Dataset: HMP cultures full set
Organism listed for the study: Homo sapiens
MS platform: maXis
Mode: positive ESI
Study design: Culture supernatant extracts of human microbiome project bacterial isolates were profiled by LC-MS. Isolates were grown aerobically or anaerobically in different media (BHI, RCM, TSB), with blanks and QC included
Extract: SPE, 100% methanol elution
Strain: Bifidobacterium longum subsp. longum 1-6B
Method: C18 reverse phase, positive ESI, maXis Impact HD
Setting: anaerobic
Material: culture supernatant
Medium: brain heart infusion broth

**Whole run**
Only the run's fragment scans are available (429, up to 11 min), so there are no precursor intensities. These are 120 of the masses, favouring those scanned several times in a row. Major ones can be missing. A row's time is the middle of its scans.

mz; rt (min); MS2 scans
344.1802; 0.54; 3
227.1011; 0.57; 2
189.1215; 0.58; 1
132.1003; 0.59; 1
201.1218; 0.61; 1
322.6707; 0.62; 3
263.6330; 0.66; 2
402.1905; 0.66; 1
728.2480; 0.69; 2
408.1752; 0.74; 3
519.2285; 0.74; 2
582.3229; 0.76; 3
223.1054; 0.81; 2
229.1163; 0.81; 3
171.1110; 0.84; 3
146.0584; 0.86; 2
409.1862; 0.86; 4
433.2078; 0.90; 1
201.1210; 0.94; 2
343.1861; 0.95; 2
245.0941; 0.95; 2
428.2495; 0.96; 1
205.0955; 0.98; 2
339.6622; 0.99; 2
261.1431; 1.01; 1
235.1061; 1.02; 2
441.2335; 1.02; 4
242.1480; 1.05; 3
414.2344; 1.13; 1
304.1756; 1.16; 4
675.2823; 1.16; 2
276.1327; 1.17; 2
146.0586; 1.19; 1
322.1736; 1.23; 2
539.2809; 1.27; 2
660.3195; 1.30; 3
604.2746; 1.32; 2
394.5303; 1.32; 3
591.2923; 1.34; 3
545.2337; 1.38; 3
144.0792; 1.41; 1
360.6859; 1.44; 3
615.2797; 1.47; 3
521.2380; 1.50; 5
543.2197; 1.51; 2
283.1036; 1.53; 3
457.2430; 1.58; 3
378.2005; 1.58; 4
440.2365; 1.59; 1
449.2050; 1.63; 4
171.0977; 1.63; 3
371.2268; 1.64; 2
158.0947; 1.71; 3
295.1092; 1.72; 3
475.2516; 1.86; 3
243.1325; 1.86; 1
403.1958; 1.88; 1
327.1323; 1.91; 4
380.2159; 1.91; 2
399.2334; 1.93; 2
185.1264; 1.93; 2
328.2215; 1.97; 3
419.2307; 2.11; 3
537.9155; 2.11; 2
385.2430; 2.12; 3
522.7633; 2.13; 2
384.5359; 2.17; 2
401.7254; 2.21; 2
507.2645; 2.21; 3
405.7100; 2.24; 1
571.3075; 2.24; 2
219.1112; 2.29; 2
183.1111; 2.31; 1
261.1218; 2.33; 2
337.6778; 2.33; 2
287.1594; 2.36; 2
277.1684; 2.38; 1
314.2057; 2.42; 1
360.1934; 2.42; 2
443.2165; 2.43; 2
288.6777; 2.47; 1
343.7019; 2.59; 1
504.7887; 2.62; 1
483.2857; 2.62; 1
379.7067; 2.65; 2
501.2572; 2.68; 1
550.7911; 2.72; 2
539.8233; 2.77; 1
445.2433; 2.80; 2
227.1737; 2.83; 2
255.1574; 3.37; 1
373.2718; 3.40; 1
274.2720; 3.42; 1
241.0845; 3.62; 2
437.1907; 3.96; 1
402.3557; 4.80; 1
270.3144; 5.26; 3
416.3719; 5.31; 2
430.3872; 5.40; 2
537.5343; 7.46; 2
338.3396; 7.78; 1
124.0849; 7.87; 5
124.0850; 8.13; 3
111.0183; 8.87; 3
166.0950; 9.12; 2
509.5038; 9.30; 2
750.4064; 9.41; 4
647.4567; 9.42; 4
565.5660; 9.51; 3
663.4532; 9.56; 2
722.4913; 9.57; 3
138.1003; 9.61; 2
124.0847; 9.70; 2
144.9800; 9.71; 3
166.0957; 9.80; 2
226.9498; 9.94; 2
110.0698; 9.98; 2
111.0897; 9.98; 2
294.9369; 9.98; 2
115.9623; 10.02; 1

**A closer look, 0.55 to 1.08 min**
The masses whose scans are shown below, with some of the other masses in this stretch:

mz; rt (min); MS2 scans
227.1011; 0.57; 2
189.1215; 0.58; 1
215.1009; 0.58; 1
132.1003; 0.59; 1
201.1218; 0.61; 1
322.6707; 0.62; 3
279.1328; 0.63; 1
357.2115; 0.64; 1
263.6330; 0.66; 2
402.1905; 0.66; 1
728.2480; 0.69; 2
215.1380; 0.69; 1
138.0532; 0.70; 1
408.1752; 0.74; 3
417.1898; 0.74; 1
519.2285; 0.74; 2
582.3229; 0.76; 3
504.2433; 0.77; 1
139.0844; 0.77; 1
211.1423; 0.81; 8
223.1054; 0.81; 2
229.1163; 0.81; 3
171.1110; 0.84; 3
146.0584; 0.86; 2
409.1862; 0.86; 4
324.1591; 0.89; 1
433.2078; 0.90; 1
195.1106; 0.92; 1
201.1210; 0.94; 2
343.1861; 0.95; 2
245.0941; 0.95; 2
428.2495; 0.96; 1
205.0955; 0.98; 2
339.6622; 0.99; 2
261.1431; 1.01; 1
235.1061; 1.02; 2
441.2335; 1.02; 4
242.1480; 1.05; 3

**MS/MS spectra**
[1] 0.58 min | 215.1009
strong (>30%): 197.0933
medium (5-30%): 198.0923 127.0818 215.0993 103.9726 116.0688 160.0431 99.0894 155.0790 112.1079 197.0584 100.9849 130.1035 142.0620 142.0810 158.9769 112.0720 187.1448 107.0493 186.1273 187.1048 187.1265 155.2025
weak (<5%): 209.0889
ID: Ion formula probably C9H15N2O4+. A better scan would help confirm this.

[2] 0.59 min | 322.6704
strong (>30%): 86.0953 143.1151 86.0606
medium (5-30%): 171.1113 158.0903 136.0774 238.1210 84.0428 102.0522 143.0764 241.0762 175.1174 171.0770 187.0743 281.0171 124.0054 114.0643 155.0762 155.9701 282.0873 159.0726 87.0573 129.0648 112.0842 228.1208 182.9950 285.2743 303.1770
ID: Fragments with one fitting formula: 86.0953 C5H12N+, 86.0606 C4H8NO+. Often a marker: 86.0953 (leucine or isoleucine immonium); isomers are possible.

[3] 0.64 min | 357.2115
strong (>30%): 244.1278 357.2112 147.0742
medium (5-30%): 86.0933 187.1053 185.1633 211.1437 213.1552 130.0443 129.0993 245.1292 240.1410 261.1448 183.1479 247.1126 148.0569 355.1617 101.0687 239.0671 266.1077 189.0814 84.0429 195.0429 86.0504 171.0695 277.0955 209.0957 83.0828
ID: Ion formula probably C16H29N4O5+. Estimated probability 0.58.
Peaks:
- 357.2112: C16H29N4O5+ precursor
- 261.1448: C11H21N2O5+ loss of C5H8N2
- 244.1278: C10H18N3O4+
- 211.1437: C11H19N2O2+
- 195.0429: C13H7O2+
- 185.1633: C10H21N2O+
- 183.1479: C10H19N2O+
Ranked candidates for C16H28N4O5 [M+H]+:
- Leu-Pro-Gln, CC(C)CC(N)C(=O)N1CCCC1C(=O)NC(CCC(N)=O)C(=O)O 0.14
- Ile-Pro-Gln, CCC(C)C(N)C(=O)N1CCCC1C(=O)NC(CCC(N)=O)C(=O)O 0.08
- other 0.78

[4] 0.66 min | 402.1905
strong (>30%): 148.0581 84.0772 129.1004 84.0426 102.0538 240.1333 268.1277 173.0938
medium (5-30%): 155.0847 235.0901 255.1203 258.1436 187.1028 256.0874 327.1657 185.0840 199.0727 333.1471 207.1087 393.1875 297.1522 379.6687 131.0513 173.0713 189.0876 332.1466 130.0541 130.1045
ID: Fragments with one fitting formula: 155.0847 C12H11+, 102.0538 C4H8NO2+.

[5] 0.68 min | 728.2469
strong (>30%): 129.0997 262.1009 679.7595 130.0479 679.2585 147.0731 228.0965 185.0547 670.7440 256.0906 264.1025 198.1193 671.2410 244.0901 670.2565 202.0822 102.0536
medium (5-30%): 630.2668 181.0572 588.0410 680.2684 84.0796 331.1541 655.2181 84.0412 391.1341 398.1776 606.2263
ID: Losses from the precursor: H3PO4 to 630.2668. Fragments with one fitting formula: 102.0536 C4H8NO2+, 84.0796 C5H10N+. Often a marker: 84.0796 (lysine or pipecolate immonium); isomers are possible.

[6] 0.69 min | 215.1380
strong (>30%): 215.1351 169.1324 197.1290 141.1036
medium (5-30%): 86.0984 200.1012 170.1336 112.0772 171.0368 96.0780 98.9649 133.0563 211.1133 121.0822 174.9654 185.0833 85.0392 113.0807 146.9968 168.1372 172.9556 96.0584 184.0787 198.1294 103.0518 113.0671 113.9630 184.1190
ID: Losses from the precursor: CH2O2 to 169.1324. Fragments with one fitting formula: 85.0392 C3H5N2O+.

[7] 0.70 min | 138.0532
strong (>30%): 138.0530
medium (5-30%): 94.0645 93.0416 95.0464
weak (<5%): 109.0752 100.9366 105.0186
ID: Losses from the precursor: HNCO to 95.0464. Fragments with one fitting formula: 94.0645 C6H8N+.

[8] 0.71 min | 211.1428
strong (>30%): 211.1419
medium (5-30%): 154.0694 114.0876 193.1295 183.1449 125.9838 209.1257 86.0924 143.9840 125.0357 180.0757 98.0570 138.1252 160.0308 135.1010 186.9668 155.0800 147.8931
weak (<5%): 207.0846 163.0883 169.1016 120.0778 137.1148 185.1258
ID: Ion formula probably C11H19N2O2+.

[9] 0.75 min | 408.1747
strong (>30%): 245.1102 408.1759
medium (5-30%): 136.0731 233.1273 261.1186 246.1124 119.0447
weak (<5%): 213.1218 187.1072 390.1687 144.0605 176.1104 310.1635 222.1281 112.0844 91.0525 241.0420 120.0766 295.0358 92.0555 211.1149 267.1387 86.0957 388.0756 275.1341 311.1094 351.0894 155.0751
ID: Ion formula C19H26N3O7+; adduct and structure open.

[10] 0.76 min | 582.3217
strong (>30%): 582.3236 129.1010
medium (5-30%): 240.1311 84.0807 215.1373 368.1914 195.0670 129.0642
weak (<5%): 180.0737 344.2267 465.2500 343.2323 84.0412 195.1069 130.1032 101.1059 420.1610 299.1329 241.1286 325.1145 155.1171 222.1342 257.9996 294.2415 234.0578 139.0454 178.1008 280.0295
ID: Ion formula probably C26H44N7O8+. A better scan would help confirm this. Estimated probability 0.71.
Peaks:
- 582.3236: C26H44N7O8+ precursor
- 420.1610: C21H26NO8+
- 368.1914: C16H26N5O5+
- 343.2323: C16H31N4O4+
- 325.1145: C13H17N4O6+
- 299.1329: C12H19N4O5+
- 280.0295: C9H6N5O6+
- 257.9996: C7H4N3O8+
- 195.0670: C11H7N4+
- 155.1171: C8H15N2O+
- 129.1010: C6H13N2O+
- 101.1059: C5H13N2+
- 84.0807: C5H10N+
Ranked candidates for C26H43N7O8 [M+H]+:
- CC(C)C(NC(=O)C1CCCN1C(=O)C(CCCCN)NC(=O)C(CCC(N)=O)NC(=O)C1CCC(=O)N1)C(=O)O (in silico) 0.13
- other 0.87

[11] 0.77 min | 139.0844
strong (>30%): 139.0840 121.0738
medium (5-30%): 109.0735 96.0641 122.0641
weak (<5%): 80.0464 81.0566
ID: Losses from the precursor: H2O to 121.0738, CH2O to 109.0735.

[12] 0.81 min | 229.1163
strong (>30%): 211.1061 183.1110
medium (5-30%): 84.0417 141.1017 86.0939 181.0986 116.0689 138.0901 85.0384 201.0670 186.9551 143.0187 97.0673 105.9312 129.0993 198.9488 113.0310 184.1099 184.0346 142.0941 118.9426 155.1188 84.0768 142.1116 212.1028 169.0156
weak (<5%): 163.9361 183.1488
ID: Ion C10H17N2O4+, likely [M+H]+ of C10H16N2O4; structure open. A better scan would help confirm this. Estimated probability 0.80.
Peaks:
- 211.1061: C10H15N2O3+ loss of H2O
- 183.1110: C9H15N2O2+ loss of CH2O2
- 141.1017: C7H13N2O+ loss of C3H4O3
- 138.0901: C8H12NO+ loss of C2H5NO3
- 85.0384: C3H5N2O+

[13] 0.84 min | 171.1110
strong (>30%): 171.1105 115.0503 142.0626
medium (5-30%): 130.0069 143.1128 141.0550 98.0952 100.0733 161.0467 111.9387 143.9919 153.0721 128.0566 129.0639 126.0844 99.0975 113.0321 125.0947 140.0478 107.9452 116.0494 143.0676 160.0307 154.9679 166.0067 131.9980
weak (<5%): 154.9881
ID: Losses from the precursor: C3H6 to 129.0639. Fragments with one fitting formula: 98.0952 C6H12N+.

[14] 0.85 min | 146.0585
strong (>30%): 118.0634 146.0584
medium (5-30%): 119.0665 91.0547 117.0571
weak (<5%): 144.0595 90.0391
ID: Ion formula probably C7H9NNaO+. A better scan would help confirm this. Estimated probability 0.70.
Peaks:
- 146.0584: C7H9NNaO+ precursor
- 118.0634: C6H9NNa+ loss of CO
- 91.0547: C7H7+ loss of H2NNaO

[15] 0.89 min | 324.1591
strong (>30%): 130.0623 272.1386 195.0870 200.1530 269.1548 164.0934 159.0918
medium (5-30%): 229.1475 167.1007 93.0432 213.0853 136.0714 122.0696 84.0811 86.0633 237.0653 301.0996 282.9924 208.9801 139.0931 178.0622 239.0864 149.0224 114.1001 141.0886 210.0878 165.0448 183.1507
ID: Ion formula probably C20H22NO3+.

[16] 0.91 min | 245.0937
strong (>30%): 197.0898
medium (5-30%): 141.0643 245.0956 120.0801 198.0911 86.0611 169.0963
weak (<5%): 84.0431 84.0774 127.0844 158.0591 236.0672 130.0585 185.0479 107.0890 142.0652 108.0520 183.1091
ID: Ion formula probably C10H17N2O3S+. A better scan would help confirm this. Some main peaks are unassigned, so the spectrum may be mixed.

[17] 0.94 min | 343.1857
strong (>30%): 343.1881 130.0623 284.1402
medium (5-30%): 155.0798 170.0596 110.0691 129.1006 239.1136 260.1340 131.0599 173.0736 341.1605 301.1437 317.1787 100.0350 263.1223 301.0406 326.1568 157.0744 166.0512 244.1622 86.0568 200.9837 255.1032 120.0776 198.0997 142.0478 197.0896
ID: Ion formula probably C17H23N6O2+. A better scan would help confirm this.

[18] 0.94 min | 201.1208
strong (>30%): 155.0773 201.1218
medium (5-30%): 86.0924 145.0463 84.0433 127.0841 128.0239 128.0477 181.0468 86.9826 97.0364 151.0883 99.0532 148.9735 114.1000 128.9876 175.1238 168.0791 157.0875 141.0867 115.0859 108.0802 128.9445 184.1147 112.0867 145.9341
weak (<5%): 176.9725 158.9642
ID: Fragments with one fitting formula: 115.0859 C5H11N2O+.

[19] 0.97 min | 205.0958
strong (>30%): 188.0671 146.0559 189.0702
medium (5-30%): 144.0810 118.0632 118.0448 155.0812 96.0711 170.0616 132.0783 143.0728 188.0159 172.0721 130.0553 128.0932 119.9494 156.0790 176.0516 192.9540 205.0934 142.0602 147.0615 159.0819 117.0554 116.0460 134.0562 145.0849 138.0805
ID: Ion formula C11H13N2O2+; adduct and structure open. A better scan would help confirm this.

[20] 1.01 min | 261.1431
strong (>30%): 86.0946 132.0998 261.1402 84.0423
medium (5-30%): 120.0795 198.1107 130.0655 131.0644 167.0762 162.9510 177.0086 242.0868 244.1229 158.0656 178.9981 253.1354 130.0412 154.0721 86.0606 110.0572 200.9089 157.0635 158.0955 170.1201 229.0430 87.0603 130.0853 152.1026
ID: Ion formula probably C11H21N2O5+. Some main peaks are unassigned, so the spectrum may be mixed.

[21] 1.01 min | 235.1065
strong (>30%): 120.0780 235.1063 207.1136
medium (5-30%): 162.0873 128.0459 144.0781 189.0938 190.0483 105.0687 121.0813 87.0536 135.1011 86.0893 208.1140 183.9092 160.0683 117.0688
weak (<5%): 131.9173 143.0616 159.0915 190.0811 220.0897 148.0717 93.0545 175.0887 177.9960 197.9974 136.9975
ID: Ion formula C12H15N2O3+; adduct and structure open. A better scan would help confirm this.

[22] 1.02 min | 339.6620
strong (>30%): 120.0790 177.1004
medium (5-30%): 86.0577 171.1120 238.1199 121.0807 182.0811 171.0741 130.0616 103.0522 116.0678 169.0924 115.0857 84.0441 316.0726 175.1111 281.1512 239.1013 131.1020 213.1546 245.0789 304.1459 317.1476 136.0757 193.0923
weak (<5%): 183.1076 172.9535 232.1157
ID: Fragments with one fitting formula: 115.0857 C5H11N2O+, 84.0441 C4H6NO+.

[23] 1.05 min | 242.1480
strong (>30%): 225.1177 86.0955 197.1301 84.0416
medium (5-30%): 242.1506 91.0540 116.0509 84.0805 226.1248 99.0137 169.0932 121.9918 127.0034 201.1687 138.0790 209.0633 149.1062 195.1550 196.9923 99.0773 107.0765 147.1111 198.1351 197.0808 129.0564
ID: Ion formula C11H20N3O3+; adduct and structure open. A better scan would help confirm this.

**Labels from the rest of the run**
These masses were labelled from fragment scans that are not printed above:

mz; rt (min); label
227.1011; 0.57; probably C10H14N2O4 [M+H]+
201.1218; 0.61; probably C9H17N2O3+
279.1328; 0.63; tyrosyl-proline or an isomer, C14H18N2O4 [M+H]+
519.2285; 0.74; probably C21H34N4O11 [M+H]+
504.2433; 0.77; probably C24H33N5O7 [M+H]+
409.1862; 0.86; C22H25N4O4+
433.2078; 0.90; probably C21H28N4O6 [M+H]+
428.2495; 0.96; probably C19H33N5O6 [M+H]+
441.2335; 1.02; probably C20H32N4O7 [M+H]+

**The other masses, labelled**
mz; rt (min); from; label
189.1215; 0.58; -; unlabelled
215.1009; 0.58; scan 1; tentatively C9H15N2O4+
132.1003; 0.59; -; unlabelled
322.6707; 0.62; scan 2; unlabelled
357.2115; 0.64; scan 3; tentatively C16H29N4O5+
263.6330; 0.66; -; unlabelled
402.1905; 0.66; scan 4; unlabelled
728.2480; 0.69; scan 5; unlabelled
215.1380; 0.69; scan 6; unlabelled
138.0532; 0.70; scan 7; unlabelled
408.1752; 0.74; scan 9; probably C19H26N3O7+
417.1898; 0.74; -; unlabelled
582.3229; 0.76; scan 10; tentatively C26H44N7O8+
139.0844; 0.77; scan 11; unlabelled
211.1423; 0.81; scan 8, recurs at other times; tentatively C11H19N2O2+ (perhaps background, or a peak's tail)
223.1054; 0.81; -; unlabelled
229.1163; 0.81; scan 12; probably C10H16N2O4 [M+H]+
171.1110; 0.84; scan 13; unlabelled
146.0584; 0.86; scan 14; tentatively C7H9NNaO+
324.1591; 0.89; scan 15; tentatively C20H22NO3+
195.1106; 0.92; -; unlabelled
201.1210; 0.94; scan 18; unlabelled
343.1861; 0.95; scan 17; tentatively C17H23N6O2+
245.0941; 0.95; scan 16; tentatively C10H17N2O3S+ (the spectrum may be mixed)
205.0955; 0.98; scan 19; probably C11H13N2O2+
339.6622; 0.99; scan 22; unlabelled
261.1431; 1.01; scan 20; tentatively C11H21N2O5+ (the spectrum may be mixed)
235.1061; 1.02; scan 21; probably C12H15N2O3+
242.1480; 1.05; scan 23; probably C11H20N3O3+